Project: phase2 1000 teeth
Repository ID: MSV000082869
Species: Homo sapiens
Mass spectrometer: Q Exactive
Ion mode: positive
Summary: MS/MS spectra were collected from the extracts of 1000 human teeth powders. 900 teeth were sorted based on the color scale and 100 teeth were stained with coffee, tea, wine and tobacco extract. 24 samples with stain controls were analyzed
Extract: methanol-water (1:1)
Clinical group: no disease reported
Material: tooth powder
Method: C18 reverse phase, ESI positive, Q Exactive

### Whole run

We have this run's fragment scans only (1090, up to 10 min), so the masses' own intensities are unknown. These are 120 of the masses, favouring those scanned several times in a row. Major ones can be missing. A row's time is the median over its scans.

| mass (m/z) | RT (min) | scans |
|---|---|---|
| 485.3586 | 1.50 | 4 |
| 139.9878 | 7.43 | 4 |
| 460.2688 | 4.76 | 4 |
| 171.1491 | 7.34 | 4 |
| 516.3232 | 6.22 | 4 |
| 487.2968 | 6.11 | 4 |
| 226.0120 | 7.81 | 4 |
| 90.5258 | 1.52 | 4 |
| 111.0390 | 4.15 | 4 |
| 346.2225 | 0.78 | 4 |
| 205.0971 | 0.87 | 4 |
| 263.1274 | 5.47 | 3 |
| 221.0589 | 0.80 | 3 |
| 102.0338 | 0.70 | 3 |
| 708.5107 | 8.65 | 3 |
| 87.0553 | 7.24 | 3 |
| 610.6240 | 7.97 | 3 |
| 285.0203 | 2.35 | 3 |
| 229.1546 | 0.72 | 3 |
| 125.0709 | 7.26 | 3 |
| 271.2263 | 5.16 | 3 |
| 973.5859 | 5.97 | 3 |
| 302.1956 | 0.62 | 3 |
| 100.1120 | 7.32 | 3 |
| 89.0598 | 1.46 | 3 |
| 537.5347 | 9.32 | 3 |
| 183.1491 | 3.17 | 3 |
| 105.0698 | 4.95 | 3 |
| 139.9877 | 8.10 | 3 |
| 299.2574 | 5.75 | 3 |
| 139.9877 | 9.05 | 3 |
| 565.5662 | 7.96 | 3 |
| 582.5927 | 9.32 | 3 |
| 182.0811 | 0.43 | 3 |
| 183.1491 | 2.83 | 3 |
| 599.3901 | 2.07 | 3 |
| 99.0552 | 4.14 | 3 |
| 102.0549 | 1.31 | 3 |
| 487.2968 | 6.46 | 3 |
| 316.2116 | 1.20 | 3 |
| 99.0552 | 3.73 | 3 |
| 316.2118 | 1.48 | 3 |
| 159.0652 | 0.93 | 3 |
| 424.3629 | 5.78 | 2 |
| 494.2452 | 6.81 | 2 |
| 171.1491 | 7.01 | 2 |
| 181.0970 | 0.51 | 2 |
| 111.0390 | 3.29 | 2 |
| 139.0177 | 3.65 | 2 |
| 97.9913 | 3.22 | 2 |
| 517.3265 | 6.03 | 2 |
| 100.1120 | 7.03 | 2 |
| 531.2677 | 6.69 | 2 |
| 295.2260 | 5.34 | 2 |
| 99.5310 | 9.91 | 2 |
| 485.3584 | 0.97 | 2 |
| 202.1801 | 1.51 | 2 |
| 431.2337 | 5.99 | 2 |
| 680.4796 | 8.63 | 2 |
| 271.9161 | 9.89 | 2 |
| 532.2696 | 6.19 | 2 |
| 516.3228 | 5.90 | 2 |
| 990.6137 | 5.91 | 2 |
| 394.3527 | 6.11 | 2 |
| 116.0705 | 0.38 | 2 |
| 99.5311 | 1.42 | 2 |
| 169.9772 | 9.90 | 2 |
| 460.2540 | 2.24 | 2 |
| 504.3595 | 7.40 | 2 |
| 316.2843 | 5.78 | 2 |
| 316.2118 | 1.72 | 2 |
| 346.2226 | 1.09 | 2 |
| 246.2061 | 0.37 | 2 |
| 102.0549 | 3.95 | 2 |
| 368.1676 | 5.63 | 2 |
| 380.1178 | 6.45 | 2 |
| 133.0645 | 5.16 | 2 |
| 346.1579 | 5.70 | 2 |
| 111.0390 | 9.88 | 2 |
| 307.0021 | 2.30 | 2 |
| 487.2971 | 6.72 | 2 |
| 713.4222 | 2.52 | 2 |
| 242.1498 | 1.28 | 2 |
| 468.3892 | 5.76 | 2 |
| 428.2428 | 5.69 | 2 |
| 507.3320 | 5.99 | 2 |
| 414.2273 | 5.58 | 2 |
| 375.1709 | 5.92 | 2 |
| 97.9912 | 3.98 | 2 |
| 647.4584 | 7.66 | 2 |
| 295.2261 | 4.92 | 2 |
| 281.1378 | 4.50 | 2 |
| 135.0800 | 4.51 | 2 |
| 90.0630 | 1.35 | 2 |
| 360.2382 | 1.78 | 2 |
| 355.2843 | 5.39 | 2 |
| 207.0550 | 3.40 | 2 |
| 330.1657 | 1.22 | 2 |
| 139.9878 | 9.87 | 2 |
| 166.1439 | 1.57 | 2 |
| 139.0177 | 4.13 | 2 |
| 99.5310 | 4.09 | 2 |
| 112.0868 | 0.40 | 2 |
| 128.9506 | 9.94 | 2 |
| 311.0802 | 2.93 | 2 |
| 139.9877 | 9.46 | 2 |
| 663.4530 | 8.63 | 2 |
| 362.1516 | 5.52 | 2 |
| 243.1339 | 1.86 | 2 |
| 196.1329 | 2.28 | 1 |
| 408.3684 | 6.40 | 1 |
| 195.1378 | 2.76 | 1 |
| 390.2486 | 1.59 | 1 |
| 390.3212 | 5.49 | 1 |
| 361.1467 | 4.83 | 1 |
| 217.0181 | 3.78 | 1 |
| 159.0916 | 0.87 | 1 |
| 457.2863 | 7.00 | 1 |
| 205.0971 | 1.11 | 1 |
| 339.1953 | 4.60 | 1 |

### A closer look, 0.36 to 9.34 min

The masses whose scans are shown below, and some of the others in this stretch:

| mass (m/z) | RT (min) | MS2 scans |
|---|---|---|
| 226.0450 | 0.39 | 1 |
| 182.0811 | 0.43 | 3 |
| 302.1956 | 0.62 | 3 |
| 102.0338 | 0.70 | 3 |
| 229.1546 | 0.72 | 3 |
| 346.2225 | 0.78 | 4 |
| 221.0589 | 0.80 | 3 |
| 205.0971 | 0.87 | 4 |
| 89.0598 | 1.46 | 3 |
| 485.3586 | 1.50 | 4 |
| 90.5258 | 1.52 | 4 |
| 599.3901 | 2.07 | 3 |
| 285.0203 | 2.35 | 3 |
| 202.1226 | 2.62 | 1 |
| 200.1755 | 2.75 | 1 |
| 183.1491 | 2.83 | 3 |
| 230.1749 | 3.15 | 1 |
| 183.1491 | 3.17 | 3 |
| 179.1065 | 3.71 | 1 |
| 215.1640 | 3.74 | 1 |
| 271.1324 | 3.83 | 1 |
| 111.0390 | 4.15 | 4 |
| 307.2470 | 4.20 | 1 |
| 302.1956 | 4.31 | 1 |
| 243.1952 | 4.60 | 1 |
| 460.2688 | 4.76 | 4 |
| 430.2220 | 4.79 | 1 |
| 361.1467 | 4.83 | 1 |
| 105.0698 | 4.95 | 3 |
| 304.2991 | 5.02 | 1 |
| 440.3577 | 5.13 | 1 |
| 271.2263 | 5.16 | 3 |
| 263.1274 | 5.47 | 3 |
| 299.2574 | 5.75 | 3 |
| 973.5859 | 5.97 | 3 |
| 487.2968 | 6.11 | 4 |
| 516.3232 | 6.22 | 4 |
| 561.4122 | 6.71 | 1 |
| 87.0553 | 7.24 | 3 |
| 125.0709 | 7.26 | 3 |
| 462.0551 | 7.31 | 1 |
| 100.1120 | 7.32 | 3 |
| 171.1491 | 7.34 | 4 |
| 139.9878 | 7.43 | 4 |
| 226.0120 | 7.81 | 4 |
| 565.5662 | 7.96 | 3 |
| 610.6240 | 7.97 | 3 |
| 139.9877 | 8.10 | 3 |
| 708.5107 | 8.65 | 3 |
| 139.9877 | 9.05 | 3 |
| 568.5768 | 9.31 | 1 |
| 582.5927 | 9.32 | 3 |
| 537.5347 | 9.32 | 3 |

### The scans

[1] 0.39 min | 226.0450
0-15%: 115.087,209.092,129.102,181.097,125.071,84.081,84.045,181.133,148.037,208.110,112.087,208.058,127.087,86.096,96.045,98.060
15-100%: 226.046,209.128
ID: Low-mass fragments fit 96.045 C5H6NO+, 84.045 C4H6NO+. Formula: undetermined. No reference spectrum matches.

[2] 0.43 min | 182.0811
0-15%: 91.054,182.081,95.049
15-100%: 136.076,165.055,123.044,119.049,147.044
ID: Tyrosine, C9H11NO3, [M+H]+, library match (level 2). SMILES c1cc(CC(N)C(=O)O)ccc1O. Belongs to Organic acids and derivatives / Carboxylic acids and derivatives.
Peaks: 182.081 precursor | 165.055 C9H9O3+ (loss of NH3) | 147.044 C9H7O2+ (loss of H2O + NH3) | 136.076 C8H10NO+ (loss of CH2O2) | 123.044 C7H7O2+ (loss of C2H5NO) | 119.049 C8H7O+ (loss of CH5NO2) | 95.049 C6H7O+ (loss of C3H5NO2) | 91.054 C7H7+ (loss of C2H5NO3)

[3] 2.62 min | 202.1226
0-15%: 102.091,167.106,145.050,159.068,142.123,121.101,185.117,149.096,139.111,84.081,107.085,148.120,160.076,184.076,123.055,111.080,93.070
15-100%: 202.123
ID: Best ion formula, uncertain: C13H16NO+.
Peaks: 202.123 precursor | 160.076 C10H10NO+ (loss of C3H6) | 159.068 C10H9NO+• | 149.096 C10H13O+ (loss of C3H3N) | 121.101 C9H13+ (loss of C4H3NO) | 111.080 C7H11O+ (loss of C6H5N) | 107.085 C8H11+ (loss of C5H5NO) | 102.091 C5H12NO+ | 93.070 C7H9+ | 84.081 C5H10N+

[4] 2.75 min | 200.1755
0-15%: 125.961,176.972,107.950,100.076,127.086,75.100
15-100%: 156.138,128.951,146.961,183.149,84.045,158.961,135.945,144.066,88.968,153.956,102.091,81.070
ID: Composition C10H22N3O+; not identified further.

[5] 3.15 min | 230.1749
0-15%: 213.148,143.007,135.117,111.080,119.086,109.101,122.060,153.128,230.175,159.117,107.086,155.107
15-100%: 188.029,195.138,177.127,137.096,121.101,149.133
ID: Ion C12H24NO3+, likely [M+NH4]+ of C12H20O3; structure open. Likely class: Lactones.
Peaks: 230.175 precursor | 213.148 C12H21O3+ (loss of NH3) | 195.138 C12H19O2+ (loss of H2O + NH3) | 177.127 C12H17O+ (loss of 2 H2O + NH3) | 149.133 C11H17+ | 137.096 C9H13O+ | 135.117 C10H15+ | 121.101 C9H13+ | 119.086 C9H11+ | 111.080 C7H11O+ | 109.101 C8H13+

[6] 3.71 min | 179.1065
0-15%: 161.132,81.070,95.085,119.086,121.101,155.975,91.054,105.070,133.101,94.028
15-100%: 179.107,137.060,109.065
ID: Composition C11H15O2+; not identified further.
Peaks: 179.107 precursor | 137.060 C8H9O2+ (loss of C3H6) | 109.065 C7H9O+ (loss of C4H6O) | 95.085 C7H11+ (loss of C4H4O2) | 81.070 C6H9+ (loss of C5H6O2)

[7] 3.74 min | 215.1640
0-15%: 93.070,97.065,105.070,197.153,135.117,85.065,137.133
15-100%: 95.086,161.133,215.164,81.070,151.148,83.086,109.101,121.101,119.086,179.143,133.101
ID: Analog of 3-Hydroxydecanoic acid (CCCCCCCC(O)CC(=O)O); mass difference +26.0157, +C2H2. That gives C12H22O3 ([M+H]+). Probably C2H2 more (two carbons and a double bond); the site is not known. The formula is firmer than the structure.
Peaks: 215.164 precursor | 179.143 C12H19O+ (loss of 2 H2O) | 161.133 C12H17+ (loss of 3 H2O) | 137.133 C10H17+ (loss of C2H6O3) | 135.117 C10H15+ | 133.101 C10H13+ | 121.101 C9H13+ | 119.086 C9H11+ | 109.101 C8H13+ | 105.070 C8H9+ | 97.065 C6H9O+ | 95.086 C7H11+ | 93.070 C7H9+ | 85.065 C5H9O+ | 83.086 C6H11+ | 81.070 C6H9+

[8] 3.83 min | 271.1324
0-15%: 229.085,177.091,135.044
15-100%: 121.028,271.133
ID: Composition C17H19O3+; not identified further. Likely class: Benzene and substituted derivatives.
Peaks: 271.133 precursor | 229.085 C14H13O3+ (loss of C3H6) | 121.028 C7H5O2+

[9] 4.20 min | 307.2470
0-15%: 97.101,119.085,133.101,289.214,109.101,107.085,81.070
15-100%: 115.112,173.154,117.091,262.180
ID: Ion C16H35O5+, likely [M+H]+ of C16H34O5; structure open. Likely class: Organooxygen compounds.
Peaks: 173.154 C10H21O2+ | 133.101 C10H13+ | 119.085 C9H11+ | 117.091 C6H13O2+ | 115.112 C7H15O+ | 109.101 C8H13+ | 107.085 C8H11+ | 97.101 C7H13+ | 81.070 C6H9+
Structure candidates for C16H34O5 [M+H]+, most likely first: CCCCOCC(C)OCC(C)OCC(C)OCC(C)O (0.19) | 3-[3-[3-(3-butoxypropoxy)propoxy]propoxy]propan-1-ol, CCCCOCCCOCCCOCCCOCCCO (0.14) | 2-[2-[2-(2-butoxypropoxy)propoxy]propoxy]propan-1-ol, CCCCOC(C)COC(C)COC(C)COC(C)CO (0.04) | none of these (0.63)

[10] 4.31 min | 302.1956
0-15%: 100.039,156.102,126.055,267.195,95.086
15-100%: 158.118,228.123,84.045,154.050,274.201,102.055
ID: Ion C15H28NO5+, likely [M+H]+ of C15H27NO5; structure open.
Peaks: 274.201 C14H28NO4+ (loss of CO) | 228.123 C11H18NO4+ (loss of C4H10O) | 158.118 C8H16NO2+ | 156.102 C8H14NO2+ | 154.050 C7H8NO3+ | 126.055 C6H8NO2+ | 102.055 C4H8NO2+ | 100.039 C4H6NO2+ | 84.045 C4H6NO+

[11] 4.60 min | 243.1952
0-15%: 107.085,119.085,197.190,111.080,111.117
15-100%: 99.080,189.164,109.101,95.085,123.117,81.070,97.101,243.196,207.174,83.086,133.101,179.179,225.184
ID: Level 3: related to the [M+H]+ ion of 12-Hydroxy lauric acid, O=C(O)CCCCCCCCCCCO, with +C2H2 (+26.0157 Da). Formula C14H26O3, [M+H]+. The formula is firmer than the structure.
Peaks: 243.196 precursor | 225.184 C14H25O2+ (loss of H2O) | 207.174 C14H23O+ (loss of 2 H2O) | 189.164 C14H21+ (loss of 3 H2O) | 133.101 C10H13+ | 123.117 C9H15+ | 119.085 C9H11+ | 111.117 C8H15+ | 111.080 C7H11O+ | 109.101 C8H13+ | 107.085 C8H11+ | 99.080 C6H11O+ | 97.101 C7H13+ | 95.085 C7H11+ | 83.086 C6H11+ | 81.070 C6H9+

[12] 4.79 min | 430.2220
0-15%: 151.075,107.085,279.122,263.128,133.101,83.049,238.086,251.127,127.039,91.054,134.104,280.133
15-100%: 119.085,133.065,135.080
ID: Ion C24H32NO6+, likely [M+NH4]+ of C24H28O6; structure open.
Peaks: 279.122 C15H19O5+ | 263.128 C15H19O4+ | 151.075 C9H11O2+ | 135.080 C9H11O+ | 133.065 C9H9O+ | 119.085 C9H11+ | 107.085 C8H11+

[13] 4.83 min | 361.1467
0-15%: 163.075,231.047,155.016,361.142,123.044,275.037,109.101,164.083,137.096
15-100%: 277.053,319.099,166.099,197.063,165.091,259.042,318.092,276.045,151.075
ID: Formula C20H24O4S ([M+H]+), rings plus double bonds: 9. No structure assigned.
Peaks: 361.142 precursor | 319.099 C17H19O4S+ (loss of C3H6) | 318.092 C17H18O4S+• | 277.053 C14H13O4S+ (loss of C6H12) | 276.045 C14H12O4S+• | 275.037 C14H11O4S+ (loss of C6H14) | 259.042 C14H11O3S+ | 231.047 C13H11O2S+ | 197.063 C10H13O2S+ | 166.099 C10H14O2+• | 165.091 C10H13O2+ | 163.075 C10H11O2+ | 155.016 C7H7O2S+ | 151.075 C9H11O2+ | 137.096 C9H13O+ | 123.044 C7H7O2+ | 109.101 C8H13+

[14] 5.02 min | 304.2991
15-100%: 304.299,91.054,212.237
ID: Composition C21H38N+; not identified further. Likely class: Benzene and substituted derivatives.
Peaks: 304.299 precursor | 212.237 C14H30N+ (loss of C7H8) | 91.054 C7H7+

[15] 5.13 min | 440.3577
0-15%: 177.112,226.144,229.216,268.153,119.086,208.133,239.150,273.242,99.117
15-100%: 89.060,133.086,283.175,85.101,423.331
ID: Ion C22H50NO7+, likely [M+NH4]+ of C22H46O7; structure open. Likely class: Organooxygen compounds.
Peaks: 423.331 C22H47O7+ (loss of NH3) | 283.175 C12H27O7+ | 229.216 C14H29O2+ | 226.144 C12H20NO3+ | 177.112 C8H17O4+ | 133.086 C6H13O3+ | 119.086 C9H11+ | 89.060 C4H9O2+ | 85.101 C6H13+
Structure candidates for C22H46O7 [M+NH4]+, most likely first: CCCCCCCCCCOCCOCCOCCOCCOCCOCCO (0.45) | CC(C)CCCCCCCOCCOCCOCCOCCOCCOCCO (0.06) | none of these (0.49)

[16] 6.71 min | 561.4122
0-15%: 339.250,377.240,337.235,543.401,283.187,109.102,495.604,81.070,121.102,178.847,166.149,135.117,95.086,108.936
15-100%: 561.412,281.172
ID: Ion C32H58NaO6+, likely [M+Na]+ of C32H58O6; structure open. Another ion of the same compound would help confirm this.
Peaks: 561.412 precursor | 543.401 C32H56NaO5+ (loss of H2O) | 339.250 C18H36NaO4+ | 337.235 C18H34NaO4+ | 283.187 C14H28NaO4+ | 281.172 C14H26NaO4+ | 109.102 C8H13+

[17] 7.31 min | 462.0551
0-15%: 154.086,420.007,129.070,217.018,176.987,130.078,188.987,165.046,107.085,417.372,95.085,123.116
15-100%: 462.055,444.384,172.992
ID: Losses from the precursor: C3H6 to 420.007. Low-mass fragments fit 154.086 C8H12NO2+, 129.070 C10H9+, 123.116 C9H15+, 107.085 C8H11+, 95.085 C7H11+. Formula: undetermined. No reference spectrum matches.

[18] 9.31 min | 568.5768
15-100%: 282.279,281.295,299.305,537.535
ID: Ion C35H74N3O2+, likely [M+NH4]+ of C35H70N2O2; structure open.
Peaks: 537.535 C34H69N2O2+ (loss of CH5N) | 299.305 C18H39N2O+ | 282.279 C18H36NO+ | 281.295 C18H37N2+
Structure candidates for C35H70N2O2 [M+NH4]+, most likely first: N-[2-(hexadecanoylamino)ethyl]heptadecanamide, CCCCCCCCCCCCCCCCC(=O)NCCNC(=O)CCCCCCCCCCCCCCC (0.43) | none of these (0.57)

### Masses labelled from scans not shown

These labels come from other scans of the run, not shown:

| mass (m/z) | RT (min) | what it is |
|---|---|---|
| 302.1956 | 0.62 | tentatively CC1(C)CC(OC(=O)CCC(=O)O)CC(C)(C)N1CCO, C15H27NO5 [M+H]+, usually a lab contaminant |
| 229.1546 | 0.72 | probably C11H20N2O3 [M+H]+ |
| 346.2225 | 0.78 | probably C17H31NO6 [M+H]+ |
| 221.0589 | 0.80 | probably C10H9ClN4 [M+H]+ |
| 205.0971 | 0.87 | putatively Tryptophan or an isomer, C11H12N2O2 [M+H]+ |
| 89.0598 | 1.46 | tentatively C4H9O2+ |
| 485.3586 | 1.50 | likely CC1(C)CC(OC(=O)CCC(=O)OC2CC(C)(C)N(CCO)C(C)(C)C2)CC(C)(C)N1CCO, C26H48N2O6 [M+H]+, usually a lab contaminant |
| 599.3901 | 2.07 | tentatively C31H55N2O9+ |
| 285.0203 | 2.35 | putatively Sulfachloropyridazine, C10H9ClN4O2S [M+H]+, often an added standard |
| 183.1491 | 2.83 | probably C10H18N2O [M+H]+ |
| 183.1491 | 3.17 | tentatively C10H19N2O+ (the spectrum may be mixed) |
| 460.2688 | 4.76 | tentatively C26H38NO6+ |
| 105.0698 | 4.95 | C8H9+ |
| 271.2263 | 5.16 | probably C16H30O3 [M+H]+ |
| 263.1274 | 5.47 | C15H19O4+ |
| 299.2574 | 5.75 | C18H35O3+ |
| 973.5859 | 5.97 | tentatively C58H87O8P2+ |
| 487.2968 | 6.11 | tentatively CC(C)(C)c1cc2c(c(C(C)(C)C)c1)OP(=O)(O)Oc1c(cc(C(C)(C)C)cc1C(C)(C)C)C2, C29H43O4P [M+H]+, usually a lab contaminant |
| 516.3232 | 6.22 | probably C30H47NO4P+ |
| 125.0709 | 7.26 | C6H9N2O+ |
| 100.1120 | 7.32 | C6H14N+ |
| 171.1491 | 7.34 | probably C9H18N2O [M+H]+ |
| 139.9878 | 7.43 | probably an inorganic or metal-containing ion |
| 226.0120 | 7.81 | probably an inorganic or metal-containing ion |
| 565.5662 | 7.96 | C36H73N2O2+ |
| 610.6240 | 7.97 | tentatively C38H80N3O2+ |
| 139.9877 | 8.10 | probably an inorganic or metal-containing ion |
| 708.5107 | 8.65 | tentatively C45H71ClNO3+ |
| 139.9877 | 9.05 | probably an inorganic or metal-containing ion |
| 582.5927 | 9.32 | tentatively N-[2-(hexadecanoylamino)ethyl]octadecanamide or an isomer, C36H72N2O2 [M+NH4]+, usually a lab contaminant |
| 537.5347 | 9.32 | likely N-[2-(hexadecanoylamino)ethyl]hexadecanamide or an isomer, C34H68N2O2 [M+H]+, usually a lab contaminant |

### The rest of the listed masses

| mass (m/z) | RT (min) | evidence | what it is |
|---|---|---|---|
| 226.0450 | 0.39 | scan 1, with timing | probably [M+2Na-H]+ of the molecule that gives 182.0811 (putatively Tyrosine) |
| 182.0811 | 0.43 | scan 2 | putatively Tyrosine, C9H11NO3 [M+H]+ |
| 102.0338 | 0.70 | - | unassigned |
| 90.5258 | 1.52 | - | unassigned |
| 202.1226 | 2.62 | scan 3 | tentatively C13H16NO+ |
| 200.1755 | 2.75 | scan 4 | probably C10H22N3O+ |
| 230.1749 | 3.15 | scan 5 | probably C12H20O3 [M+NH4]+ |
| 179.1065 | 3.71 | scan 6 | C11H15O2+ |
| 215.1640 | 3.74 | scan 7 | probably C12H22O3 [M+H]+ |
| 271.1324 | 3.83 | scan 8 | C17H19O3+ |
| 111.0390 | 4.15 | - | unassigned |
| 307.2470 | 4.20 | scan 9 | probably C16H34O5 [M+H]+ |
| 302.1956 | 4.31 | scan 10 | probably C15H27NO5 [M+H]+ |
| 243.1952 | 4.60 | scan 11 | probably C14H26O3 [M+H]+ |
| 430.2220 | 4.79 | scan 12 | probably C24H28O6 [M+NH4]+ |
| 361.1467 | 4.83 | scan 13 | probably C20H24O4S [M+H]+ |
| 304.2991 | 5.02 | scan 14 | C21H38N+ |
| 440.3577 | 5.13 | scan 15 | probably C22H46O7 [M+NH4]+ |
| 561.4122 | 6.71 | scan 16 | probably C32H58O6 [M+Na]+ |
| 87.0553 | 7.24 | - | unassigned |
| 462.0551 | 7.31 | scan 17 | unassigned |
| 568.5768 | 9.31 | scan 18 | probably C35H70N2O2 [M+NH4]+ |

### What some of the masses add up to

- At 0.43 min, 2 masses probably come from one molecule, putatively Tyrosine (C9H11NO3): 182.0811 [M+H]+ and 226.0450 [M+2Na-H]+.